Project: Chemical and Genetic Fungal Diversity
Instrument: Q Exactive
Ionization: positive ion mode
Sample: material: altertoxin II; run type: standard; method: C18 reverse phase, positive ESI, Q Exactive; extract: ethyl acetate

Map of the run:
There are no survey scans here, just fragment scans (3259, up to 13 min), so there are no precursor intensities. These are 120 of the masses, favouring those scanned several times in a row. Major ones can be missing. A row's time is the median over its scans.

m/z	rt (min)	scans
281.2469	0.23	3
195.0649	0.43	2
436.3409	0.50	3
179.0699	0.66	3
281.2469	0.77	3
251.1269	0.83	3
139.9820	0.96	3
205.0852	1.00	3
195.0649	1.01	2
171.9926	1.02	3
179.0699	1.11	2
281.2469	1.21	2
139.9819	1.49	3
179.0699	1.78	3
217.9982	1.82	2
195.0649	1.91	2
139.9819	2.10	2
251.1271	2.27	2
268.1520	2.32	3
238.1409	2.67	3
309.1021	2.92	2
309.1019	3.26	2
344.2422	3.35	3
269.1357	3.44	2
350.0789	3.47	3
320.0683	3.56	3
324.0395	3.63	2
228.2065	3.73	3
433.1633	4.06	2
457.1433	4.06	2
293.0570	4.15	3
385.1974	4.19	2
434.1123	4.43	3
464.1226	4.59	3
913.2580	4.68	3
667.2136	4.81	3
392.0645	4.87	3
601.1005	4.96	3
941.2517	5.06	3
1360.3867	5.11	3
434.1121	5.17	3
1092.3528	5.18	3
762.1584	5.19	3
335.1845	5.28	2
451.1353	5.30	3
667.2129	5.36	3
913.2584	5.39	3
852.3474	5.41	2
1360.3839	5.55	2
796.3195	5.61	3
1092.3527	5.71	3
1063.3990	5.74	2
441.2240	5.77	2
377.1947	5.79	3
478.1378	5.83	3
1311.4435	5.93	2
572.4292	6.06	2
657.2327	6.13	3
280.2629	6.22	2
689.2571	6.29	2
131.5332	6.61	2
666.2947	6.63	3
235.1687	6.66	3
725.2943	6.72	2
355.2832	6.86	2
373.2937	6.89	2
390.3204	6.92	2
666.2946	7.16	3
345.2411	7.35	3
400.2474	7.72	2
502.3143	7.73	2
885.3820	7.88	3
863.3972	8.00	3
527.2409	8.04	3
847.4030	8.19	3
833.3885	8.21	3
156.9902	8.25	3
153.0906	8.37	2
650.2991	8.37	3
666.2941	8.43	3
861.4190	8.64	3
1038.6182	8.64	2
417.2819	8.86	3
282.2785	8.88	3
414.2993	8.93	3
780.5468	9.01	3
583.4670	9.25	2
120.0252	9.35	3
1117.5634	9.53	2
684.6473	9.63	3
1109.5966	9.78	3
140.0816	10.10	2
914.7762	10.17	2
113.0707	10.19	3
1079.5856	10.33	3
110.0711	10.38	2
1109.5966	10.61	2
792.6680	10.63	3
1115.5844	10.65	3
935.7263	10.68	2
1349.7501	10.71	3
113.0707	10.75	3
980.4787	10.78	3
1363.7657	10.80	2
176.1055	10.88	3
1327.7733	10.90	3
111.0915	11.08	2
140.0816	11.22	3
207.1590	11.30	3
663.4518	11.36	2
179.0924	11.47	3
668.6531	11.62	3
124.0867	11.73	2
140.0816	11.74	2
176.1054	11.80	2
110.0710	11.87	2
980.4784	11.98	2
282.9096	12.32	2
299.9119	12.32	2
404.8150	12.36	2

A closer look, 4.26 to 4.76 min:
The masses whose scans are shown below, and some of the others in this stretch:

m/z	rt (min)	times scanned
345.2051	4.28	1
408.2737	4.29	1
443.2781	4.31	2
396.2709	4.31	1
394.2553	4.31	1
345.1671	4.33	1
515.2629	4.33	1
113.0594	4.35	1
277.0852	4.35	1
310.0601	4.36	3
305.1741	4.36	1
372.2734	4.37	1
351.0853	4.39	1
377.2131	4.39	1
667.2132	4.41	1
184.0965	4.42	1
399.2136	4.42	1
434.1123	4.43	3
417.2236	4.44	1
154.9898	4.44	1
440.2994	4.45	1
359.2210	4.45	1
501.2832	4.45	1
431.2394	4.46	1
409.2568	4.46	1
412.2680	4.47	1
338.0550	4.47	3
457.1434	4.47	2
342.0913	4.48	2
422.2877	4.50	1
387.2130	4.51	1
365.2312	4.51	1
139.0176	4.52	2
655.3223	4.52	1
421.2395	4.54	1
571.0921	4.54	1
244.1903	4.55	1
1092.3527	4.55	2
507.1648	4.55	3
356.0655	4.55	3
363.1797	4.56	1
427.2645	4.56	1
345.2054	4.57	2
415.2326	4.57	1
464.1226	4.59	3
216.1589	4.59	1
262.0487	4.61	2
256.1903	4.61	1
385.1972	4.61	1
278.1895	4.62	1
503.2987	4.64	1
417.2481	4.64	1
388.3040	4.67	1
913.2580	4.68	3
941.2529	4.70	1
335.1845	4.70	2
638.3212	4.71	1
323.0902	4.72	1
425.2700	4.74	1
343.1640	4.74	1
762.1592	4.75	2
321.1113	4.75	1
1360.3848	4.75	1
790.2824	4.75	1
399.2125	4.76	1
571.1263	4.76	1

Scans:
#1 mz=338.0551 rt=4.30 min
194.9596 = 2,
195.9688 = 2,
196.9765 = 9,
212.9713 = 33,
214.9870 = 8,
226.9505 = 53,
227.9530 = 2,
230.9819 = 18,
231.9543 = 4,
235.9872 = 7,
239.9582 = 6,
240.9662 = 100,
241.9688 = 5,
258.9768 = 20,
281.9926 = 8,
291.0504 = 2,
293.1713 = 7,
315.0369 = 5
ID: Likely inorganic or metal-containing ion. Estimated probability 0.80.

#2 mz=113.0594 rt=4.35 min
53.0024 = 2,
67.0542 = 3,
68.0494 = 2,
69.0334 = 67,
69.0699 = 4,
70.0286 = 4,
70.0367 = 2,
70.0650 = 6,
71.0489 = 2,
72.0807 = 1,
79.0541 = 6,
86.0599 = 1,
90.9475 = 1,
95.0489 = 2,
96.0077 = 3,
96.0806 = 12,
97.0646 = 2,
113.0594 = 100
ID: Composition C6H9O2+; not identified further. Estimated probability 1.00.
Possible structures for C6H10O3 [M+H-H2O]+ (probability):
39% (Hydroxyethyl)methacrylate, C=C(C)C(=O)OCCO
61% something else
Assigned peaks:
113.0594: C6H9O2+ precursor
69.0699: C5H9+ (CO2 lost)
69.0334: C4H5O+ (C2H4O lost)
67.0542: C5H7+ (CH2O2 lost)

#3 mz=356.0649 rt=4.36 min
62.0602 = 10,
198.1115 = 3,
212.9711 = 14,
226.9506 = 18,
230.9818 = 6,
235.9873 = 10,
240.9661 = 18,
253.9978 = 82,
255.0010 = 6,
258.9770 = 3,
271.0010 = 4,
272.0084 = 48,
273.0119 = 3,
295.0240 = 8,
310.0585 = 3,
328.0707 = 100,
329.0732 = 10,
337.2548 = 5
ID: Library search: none. Tentative formulas, best first: C11H20NO8P2+ 0.16. Precursor loses CO to 328.0707. Low-mass fragments fit 62.0602 C2H8NO+.

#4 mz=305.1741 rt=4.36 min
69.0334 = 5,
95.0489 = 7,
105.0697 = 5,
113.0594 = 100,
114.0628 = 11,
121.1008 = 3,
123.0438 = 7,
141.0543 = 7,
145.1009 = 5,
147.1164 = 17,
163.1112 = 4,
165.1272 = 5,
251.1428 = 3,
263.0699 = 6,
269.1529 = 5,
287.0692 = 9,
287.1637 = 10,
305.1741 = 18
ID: Composition C18H25O4+; not identified further. Estimated probability 1.00.
Assigned peaks:
305.1741: C18H25O4+ precursor
287.1637: C18H23O3+ (H2O lost)
269.1529: C18H21O2+ (2 H2O lost)
165.1272: C11H17O+
147.1164: C11H15+
145.1009: C11H13+
141.0543: C7H9O3+
123.0438: C7H7O2+
113.0594: C6H9O2+
105.0697: C8H9+
95.0489: C6H7O+
69.0334: C4H5O+

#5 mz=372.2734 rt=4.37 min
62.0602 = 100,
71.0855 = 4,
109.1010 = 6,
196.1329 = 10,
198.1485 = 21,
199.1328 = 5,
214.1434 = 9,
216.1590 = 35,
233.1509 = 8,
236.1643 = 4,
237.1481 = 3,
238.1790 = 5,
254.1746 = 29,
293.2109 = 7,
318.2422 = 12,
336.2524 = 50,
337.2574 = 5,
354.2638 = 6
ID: C20H38NO5+; most likely C20H37NO5 as [M+H]+. No structure assigned. Estimated probability 0.92.
Assigned peaks:
354.2638: C20H36NO4+ (H2O lost)
336.2524: C20H34NO3+ (2 H2O lost)
318.2422: C20H32NO2+ (3 H2O lost)
293.2109: C18H29O3+
254.1746: C14H24NO3+
238.1790: C14H24NO2+
216.1590: C11H22NO3+
214.1434: C11H20NO3+
199.1328: C11H19O3+
198.1485: C11H20NO2+
196.1329: C11H18NO2+
109.1010: C8H13+
71.0855: C5H11+
62.0602: C2H8NO+

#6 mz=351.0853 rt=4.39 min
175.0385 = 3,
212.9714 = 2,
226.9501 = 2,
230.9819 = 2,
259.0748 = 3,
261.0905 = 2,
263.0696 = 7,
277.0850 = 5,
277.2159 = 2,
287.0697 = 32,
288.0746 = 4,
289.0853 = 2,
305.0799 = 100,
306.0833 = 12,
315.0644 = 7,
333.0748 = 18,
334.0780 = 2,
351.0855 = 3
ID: C20H15O6+; most likely C20H14O6 as [M+H]+. No structure assigned. Estimated probability 0.96.
Possible structures for C20H14O6 [M+H]+ (probability):
15% Stemphyltoxin II, O=C1CCC2(O)c3c(ccc(O)c31)-c1ccc(O)c3c1C2C1OC1C3=O
11% Daldinone H, O=C1CC2(O)C(=C3c4c2ccc(O)c4C(=O)CC3O)c2cccc(O)c21
74% something else
Assigned peaks:
351.0855: C20H15O6+ precursor
333.0748: C20H13O5+ (H2O lost)
315.0644: C20H11O4+ (2 H2O lost)
305.0799: C19H13O4+ (CH2O2 lost)
287.0697: C19H11O3+ (CH2O2 + H2O lost)
277.0850: C18H13O3+ (C2H2O3 lost)
263.0696: C17H11O3+ (C3H4O3 lost)

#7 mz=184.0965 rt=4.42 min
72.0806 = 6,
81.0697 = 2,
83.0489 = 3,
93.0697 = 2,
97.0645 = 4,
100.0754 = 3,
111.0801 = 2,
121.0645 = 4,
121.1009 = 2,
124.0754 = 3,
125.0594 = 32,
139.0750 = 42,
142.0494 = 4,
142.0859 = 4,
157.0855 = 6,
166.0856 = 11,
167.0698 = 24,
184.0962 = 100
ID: C9H14NO3+; most likely C9H13NO3 as [M+H]+. No structure assigned. Estimated probability 0.92.
Possible structures for C9H13NO3 [M+H]+ (probability):
15% 3-Aipta, CC(=O)C1=C(O)C(C(C)C)NC1=O
85% something else
Assigned peaks:
184.0962: C9H14NO3+ precursor
167.0698: C9H11O3+ (NH3 lost)
166.0856: C9H12NO2+ (H2O lost)
157.0855: C8H13O3+ (HCN lost)
142.0859: C7H12NO2+ (C2H2O lost)
142.0494: C6H8NO3+ (C3H6 lost)
139.0750: C8H11O2+ (CH3NO lost)
125.0594: C7H9O2+ (C2H5NO lost)
124.0754: C7H10NO+ (C2H4O2 lost)
121.0645: C8H9O+ (CH5NO2 lost)
111.0801: C7H11O+ (C2H3NO2 lost)
100.0754: C5H10NO+ (C4H4O2 lost)
97.0645: C6H9O+ (C3H5NO2 lost)
93.0697: C7H9+ (C2H5NO3 lost)
83.0489: C5H7O+
81.0697: C6H9+
72.0806: C4H10N+

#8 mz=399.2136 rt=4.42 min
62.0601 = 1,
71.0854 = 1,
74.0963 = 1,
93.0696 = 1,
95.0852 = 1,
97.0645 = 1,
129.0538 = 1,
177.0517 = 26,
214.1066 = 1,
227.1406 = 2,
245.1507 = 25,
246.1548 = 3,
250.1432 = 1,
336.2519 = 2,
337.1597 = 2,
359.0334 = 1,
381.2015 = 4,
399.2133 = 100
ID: C22H32NaO5+; most likely C22H32O5 as [M+Na]+. No structure assigned. Estimated probability 0.89.
Assigned peaks:
399.2133: C22H32NaO5+ precursor
381.2015: C22H30NaO4+ (H2O lost)
245.1507: C14H22NaO2+
227.1406: C14H20NaO+
177.0517: C8H10NaO3+
95.0852: C7H11+
93.0696: C7H9+

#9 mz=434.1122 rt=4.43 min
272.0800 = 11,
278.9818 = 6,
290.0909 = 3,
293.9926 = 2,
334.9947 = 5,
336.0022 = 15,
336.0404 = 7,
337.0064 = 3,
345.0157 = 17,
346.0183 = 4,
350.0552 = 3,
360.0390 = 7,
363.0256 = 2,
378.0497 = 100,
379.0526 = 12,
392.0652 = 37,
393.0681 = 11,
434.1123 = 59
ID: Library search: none. No confident formula. Precursor loses C3H6 to 392.0652, C4H8 to 378.0497.

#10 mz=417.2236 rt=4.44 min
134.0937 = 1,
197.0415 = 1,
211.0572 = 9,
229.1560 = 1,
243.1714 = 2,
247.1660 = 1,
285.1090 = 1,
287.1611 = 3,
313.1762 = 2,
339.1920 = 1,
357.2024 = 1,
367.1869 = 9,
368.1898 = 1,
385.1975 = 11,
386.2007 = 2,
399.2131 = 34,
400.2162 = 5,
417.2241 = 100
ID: C22H34NaO6+; most likely C22H34O6 as [M+Na]+. No structure assigned. Estimated probability 0.98.
Assigned peaks:
417.2241: C22H34NaO6+ precursor
399.2131: C22H32NaO5+ (H2O lost)
385.1975: C21H30NaO5+ (CH4O lost)
357.2024: C20H30NaO4+ (C2H4O2 lost)
313.1762: C18H26NaO3+
287.1611: C16H24NaO3+
243.1714: C15H24NaO+
211.0572: C8H12NaO5+
197.0415: C7H10NaO5+

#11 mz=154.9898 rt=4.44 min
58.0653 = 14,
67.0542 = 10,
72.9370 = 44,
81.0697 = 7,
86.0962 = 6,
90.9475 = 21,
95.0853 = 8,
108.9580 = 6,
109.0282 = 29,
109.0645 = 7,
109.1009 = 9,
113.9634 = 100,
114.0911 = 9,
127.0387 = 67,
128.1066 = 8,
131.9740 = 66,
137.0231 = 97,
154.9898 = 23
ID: Likely iron adduct ion: FeC4H7N2O+. Estimated probability 0.93.

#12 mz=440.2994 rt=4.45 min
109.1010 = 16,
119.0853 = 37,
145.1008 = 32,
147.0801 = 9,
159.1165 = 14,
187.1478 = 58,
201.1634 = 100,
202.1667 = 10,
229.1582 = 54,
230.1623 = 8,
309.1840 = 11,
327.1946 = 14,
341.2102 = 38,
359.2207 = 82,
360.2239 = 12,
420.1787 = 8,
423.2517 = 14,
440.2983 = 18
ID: C24H42NO6+; most likely C24H38O6 as [M+NH4]+. No structure assigned. Estimated probability 0.94.
Assigned peaks:
440.2983: C24H42NO6+ precursor
359.2207: C22H31O4+
341.2102: C22H29O3+
327.1946: C21H27O3+
309.1840: C21H25O2+
229.1582: C16H21O+
201.1634: C15H21+
187.1478: C14H19+
159.1165: C12H15+
147.0801: C10H11O+
145.1008: C11H13+
119.0853: C9H11+
109.1010: C8H13+

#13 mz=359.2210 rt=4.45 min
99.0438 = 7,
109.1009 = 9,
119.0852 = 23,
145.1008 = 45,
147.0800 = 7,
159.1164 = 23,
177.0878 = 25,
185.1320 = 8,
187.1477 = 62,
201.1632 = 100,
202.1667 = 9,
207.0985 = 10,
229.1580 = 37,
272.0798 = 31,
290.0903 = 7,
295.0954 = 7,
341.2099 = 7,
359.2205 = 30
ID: Composition C22H31O4+; not identified further. Estimated probability 1.00.
Assigned peaks:
359.2205: C22H31O4+ precursor
341.2099: C22H29O3+ (H2O lost)
229.1580: C16H21O+
201.1632: C15H21+
187.1477: C14H19+
185.1320: C14H17+
159.1164: C12H15+
147.0800: C10H11O+
145.1008: C11H13+
119.0852: C9H11+
109.1009: C8H13+
99.0438: C5H7O2+

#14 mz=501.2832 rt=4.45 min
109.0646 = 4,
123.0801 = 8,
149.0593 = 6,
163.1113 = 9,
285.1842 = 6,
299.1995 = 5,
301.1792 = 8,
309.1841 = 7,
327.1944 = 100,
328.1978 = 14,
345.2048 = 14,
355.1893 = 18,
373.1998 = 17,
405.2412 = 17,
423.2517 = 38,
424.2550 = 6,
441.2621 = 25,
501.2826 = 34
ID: Composition C29H41O7+; not identified further. Estimated probability 0.95.
Assigned peaks:
501.2826: C29H41O7+ precursor
441.2621: C27H37O5+ (C2H4O2 lost)
423.2517: C27H35O4+ (C2H6O3 lost)
405.2412: C27H33O3+
373.1998: C22H29O5+
355.1893: C22H27O4+
345.2048: C21H29O4+
327.1944: C21H27O3+
309.1841: C21H25O2+
301.1792: C19H25O3+
299.1995: C20H27O2+
285.1842: C19H25O2+
163.1113: C11H15O+
149.0593: C9H9O2+
123.0801: C8H11O+
109.0646: C7H9O+

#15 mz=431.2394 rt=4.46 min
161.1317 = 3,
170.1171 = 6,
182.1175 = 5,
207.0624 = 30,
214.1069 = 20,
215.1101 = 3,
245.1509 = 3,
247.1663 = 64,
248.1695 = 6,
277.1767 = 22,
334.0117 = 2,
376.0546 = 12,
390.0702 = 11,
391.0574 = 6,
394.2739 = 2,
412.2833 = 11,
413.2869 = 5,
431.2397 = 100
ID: C23H36NaO6+; most likely C23H36O6 as [M+Na]+. No structure assigned. Estimated probability 0.78.
Assigned peaks:
431.2397: C23H36NaO6+ precursor
277.1767: C15H26NaO3+
247.1663: C14H24NaO2+
245.1509: C14H22NaO2+
207.0624: C9H12NaO4+

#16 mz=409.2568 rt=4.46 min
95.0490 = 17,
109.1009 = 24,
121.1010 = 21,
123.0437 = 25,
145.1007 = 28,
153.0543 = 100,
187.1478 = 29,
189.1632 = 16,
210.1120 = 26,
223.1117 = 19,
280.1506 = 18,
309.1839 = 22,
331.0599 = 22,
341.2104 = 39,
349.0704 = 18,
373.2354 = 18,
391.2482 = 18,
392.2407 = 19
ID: Elutes with scan 15, and together they fit one molecule, C23H36O6, as [M+Na]+ there and [M+H]+ here. So this ion is probably C23H37O6+.
Assigned peaks:
391.2482: C23H35O5+ (H2O lost)
373.2354: C23H33O4+ (2 H2O lost)
341.2104: C22H29O3+
309.1839: C21H25O2+
223.1117: C16H15O+
189.1632: C14H21+
187.1478: C14H19+
153.0543: C8H9O3+
145.1007: C11H13+
123.0437: C7H7O2+
121.1010: C9H13+
109.1009: C8H13+
95.0490: C6H7O+

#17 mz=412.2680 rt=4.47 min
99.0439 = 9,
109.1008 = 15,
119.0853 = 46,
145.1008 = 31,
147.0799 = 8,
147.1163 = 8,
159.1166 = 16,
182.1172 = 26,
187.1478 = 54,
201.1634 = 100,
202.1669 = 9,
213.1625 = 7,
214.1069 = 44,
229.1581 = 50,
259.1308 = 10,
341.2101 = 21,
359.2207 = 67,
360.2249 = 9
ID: Comes out with scan 10, and together they fit one molecule, C22H34O6, as [M+Na]+ there and [M+NH4]+ here. That would make the ion C22H38NO6+.
Assigned peaks:
359.2207: C22H31O4+ (2 H2O + NH3 lost)
341.2101: C22H29O3+
214.1069: C10H16NO4+
213.1625: C16H21+
201.1634: C15H21+
187.1478: C14H19+
182.1172: C10H16NO2+
159.1166: C12H15+
147.1163: C11H15+
147.0799: C10H11O+
145.1008: C11H13+
119.0853: C9H11+
109.1008: C8H13+
99.0439: C5H7O2+

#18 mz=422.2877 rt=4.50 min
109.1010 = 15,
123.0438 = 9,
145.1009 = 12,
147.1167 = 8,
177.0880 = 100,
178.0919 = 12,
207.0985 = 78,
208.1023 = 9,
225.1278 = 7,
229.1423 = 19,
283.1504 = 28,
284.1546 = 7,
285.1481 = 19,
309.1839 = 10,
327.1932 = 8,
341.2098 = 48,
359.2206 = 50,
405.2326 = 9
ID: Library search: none. No confident formula. Low-mass fragments fit 147.1167 C11H15+, 145.1009 C11H13+, 123.0438 C7H7O2+, 109.1010 C8H13+.

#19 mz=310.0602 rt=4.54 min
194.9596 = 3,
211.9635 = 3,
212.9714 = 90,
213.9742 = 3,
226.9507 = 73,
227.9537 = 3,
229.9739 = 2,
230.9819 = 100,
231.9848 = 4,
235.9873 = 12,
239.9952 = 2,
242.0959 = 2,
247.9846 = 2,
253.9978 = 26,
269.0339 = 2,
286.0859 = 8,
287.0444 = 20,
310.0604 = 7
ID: Likely inorganic or metal-containing ion. Estimated probability 0.80.

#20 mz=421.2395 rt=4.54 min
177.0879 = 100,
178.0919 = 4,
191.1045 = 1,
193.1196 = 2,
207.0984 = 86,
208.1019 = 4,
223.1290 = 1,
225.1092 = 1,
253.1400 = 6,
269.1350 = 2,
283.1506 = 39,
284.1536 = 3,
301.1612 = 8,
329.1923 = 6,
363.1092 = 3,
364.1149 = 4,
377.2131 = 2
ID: [M+H]+ of C16H32N6O7, probably COCOCN(COC)c1nc(N(COC)COC)nc(N(COC)COC)n1. Estimated probability 0.76. Class: Organonitrogen compounds.
Possible structures for C16H32N6O7 [M+H]+ (probability):
76% COCOCN(COC)c1nc(N(COC)COC)nc(N(COC)COC)n1
24% something else
Assigned peaks:
329.1923: C13H25N6O4+ (C3H8O3 lost)
301.1612: C11H21N6O4+
207.0984: C8H11N6O+
177.0879: C7H9N6+

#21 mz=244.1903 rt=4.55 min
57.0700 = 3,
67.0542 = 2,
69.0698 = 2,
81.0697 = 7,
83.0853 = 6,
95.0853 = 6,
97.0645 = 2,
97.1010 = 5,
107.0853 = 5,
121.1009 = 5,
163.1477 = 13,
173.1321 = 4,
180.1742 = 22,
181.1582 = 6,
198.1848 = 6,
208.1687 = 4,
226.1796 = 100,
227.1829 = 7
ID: C13H26NO3+; most likely C13H25NO3 as [M+H]+. No structure assigned. Estimated probability 0.99. Class: Fatty Acyls.
Possible structures for C13H25NO3 [M+H]+ (probability):
21% 13-amino-13-oxotridecanoic acid, NC(=O)CCCCCCCCCCCC(=O)O (in silico)
79% something else
Assigned peaks:
226.1796: C13H24NO2+ (H2O lost)
198.1848: C12H24NO+ (CH2O2 lost)
181.1582: C12H21O+ (CH5NO2 lost)
180.1742: C12H22N+ (CH2O2 + H2O lost)
163.1477: C12H19+
121.1009: C9H13+
107.0853: C8H11+
97.1010: C7H13+
95.0853: C7H11+
83.0853: C6H11+
81.0697: C6H9+

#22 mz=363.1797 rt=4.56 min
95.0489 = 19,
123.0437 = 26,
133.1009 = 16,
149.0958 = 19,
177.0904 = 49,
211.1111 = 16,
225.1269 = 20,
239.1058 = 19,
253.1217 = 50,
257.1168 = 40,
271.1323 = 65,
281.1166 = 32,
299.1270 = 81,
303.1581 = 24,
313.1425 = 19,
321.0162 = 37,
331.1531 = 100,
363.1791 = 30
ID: C20H27O6+; most likely C20H26O6 as [M+H]+. No structure assigned. Estimated probability 0.95.
Assigned peaks:
363.1791: C20H27O6+ precursor
331.1531: C19H23O5+ (CH4O lost)
313.1425: C19H21O4+
303.1581: C18H23O4+ (C2H4O2 lost)
299.1270: C18H19O4+
281.1166: C18H17O3+
271.1323: C17H19O3+ (C3H8O3 lost)
257.1168: C16H17O3+
253.1217: C17H17O2+
225.1269: C16H17O+
211.1111: C15H15O+
177.0904: C11H13O2+
149.0958: C10H13O+
133.1009: C10H13+
123.0437: C7H7O2+
95.0489: C6H7O+

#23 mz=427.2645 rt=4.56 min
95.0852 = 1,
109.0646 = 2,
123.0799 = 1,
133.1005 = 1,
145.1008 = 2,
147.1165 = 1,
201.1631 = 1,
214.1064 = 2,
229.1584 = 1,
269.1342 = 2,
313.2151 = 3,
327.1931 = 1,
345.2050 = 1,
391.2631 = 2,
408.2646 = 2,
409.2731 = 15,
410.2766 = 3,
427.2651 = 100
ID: Best ion formula, uncertain: C21H40NaO7+. This ion alone may not settle the call.

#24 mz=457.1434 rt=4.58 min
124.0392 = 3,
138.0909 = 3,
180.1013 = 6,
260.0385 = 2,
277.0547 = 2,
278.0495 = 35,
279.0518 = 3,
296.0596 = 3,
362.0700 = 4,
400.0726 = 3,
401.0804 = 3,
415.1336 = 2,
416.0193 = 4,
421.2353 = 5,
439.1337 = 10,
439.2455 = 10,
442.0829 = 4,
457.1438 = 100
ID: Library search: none. Tentative formulas, best first: C19H25N2O11+ 0.56. Top candidate: [M+H]+ of C19H24N2O11. Assuming C19H25N2O11+: assigned ions: 439.1337 C19H23N2O10+, 415.1336 C17H23N2O10+, 401.0804 C15H17N2O11+, 362.0700 C13H16NO11+, 296.0596 C9H14NO10+, 278.0495 C9H12NO9+, 277.0547 C10H13O9+, 260.0385 C9H10NO8+, 180.1013 C10H14NO2+, 138.0909 C8H12NO+, 124.0392 C6H6NO2+. Precursor loses H2O to 439.1337.

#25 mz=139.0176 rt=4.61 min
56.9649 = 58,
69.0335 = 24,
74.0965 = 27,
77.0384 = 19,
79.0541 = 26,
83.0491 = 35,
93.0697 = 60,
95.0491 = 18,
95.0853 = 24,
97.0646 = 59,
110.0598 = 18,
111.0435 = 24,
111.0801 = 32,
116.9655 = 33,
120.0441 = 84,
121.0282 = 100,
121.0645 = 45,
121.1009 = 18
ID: Likely calcium adduct ion: CaC4H7N2O+. A better scan would help confirm this. Estimated probability 0.77.

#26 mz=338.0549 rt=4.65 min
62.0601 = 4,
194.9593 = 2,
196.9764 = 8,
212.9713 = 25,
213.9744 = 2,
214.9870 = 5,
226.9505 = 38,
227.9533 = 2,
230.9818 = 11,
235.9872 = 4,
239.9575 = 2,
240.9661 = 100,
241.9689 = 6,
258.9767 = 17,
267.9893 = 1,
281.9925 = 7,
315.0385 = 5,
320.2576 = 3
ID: Likely inorganic or metal-containing ion. Estimated probability 0.80.

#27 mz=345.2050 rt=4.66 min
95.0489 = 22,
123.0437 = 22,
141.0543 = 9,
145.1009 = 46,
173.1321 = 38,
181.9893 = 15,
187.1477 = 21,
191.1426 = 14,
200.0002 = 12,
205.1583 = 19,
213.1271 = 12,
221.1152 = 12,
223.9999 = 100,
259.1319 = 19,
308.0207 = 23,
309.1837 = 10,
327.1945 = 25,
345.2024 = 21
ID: C21H29O4+; most likely C21H28O4 as [M+H]+. No structure assigned. Estimated probability 0.78.
Assigned peaks:
345.2024: C21H29O4+ precursor
327.1945: C21H27O3+ (H2O lost)
309.1837: C21H25O2+ (2 H2O lost)
259.1319: C16H19O3+ (C5H10O lost)
213.1271: C15H17O+
205.1583: C14H21O+
191.1426: C13H19O+
187.1477: C14H19+
173.1321: C13H17+
145.1009: C11H13+
141.0543: C7H9O3+
123.0437: C7H7O2+
95.0489: C6H7O+

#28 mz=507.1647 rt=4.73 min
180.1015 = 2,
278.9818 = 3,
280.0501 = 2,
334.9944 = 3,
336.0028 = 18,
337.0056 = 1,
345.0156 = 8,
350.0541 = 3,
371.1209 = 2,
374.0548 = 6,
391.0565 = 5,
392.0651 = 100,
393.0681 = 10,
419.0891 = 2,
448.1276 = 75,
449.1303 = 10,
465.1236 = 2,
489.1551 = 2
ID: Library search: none. No confident formula.

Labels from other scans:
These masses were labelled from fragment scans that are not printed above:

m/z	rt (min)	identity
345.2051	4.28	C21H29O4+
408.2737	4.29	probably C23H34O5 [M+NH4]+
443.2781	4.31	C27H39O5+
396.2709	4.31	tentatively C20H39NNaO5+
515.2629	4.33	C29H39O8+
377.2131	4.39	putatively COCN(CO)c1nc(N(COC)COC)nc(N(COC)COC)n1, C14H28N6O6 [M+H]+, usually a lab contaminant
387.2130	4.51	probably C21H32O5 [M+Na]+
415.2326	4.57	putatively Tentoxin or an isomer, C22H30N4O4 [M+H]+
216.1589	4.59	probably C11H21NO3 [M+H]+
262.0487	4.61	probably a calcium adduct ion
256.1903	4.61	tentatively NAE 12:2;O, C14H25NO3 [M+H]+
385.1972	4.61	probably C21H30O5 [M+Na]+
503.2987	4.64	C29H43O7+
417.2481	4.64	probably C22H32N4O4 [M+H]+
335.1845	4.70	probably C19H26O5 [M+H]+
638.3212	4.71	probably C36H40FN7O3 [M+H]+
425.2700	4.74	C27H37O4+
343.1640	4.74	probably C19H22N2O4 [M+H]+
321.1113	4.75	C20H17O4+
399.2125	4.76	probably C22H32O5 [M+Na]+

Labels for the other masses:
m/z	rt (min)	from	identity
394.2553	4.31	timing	probably [M+Na]+ of the molecule that gives 372.2734 (C20H37NO5)
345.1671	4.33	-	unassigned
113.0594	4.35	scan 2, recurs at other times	C6H9O2+ (perhaps background, or a peak's tail)
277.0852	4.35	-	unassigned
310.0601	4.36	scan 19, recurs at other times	probably an inorganic or metal-containing ion (perhaps background, or a peak's tail)
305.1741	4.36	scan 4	C18H25O4+
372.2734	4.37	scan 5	probably C20H37NO5 [M+H]+
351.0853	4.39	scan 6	probably C20H14O6 [M+H]+
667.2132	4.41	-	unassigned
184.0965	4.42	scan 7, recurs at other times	probably C9H13NO3 [M+H]+ (perhaps background, or a peak's tail)
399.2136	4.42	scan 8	probably C22H32O5 [M+Na]+
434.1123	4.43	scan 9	unassigned
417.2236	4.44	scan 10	probably C22H34O6 [M+Na]+
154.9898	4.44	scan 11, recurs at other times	probably an iron adduct ion (perhaps background, or a peak's tail)
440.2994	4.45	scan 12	probably C24H38O6 [M+NH4]+
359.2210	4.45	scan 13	C22H31O4+
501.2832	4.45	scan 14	C29H41O7+
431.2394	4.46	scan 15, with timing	probably [M+Na]+ of the molecule that gives 409.2568 (C23H36O6)
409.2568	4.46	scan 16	probably C23H36O6 [M+H]+
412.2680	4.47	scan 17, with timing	probably [M+NH4]+ of the molecule that gives 417.2236 (C22H34O6)
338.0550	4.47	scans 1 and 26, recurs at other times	probably an inorganic or metal-containing ion (perhaps background, or a peak's tail)
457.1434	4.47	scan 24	unassigned
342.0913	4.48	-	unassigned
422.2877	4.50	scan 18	unassigned
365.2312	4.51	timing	probably [M+H]+ of the molecule that gives 387.2130 (C21H32O5)
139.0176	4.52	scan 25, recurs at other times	probably a calcium adduct ion (perhaps background, or a peak's tail)
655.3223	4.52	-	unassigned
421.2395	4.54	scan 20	likely COCOCN(COC)c1nc(N(COC)COC)nc(N(COC)COC)n1, C16H32N6O7 [M+H]+, usually a lab contaminant
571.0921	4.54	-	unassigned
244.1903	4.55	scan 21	probably C13H25NO3 [M+H]+
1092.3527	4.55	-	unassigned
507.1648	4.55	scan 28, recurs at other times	unassigned (perhaps background, or a peak's tail)
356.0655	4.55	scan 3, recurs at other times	unassigned (perhaps background, or a peak's tail)
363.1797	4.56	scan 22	probably C20H26O6 [M+H]+
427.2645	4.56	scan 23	tentatively C21H40NaO7+
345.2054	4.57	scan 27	probably C21H28O4 [M+H]+
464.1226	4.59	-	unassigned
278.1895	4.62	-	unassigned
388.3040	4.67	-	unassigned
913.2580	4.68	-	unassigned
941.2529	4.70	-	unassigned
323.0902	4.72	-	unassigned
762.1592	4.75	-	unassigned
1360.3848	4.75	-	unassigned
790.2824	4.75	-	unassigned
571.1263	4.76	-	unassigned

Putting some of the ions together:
- At 4.37 min, 2 masses probably come from one molecule, C20H37NO5: 372.2734 [M+H]+ and 394.2553 [M+Na]+.
- At 4.44 min, 2 masses probably come from one molecule, C22H34O6: 417.2236 [M+Na]+ and 412.2680 [M+NH4]+.
- At 4.46 min, 2 masses probably come from one molecule, C23H36O6: 409.2568 [M+H]+ and 431.2394 [M+Na]+.
- At 4.51 min, 2 masses probably come from one molecule, C21H32O5: 387.2130 [M+Na]+ and 365.2312 [M+H]+.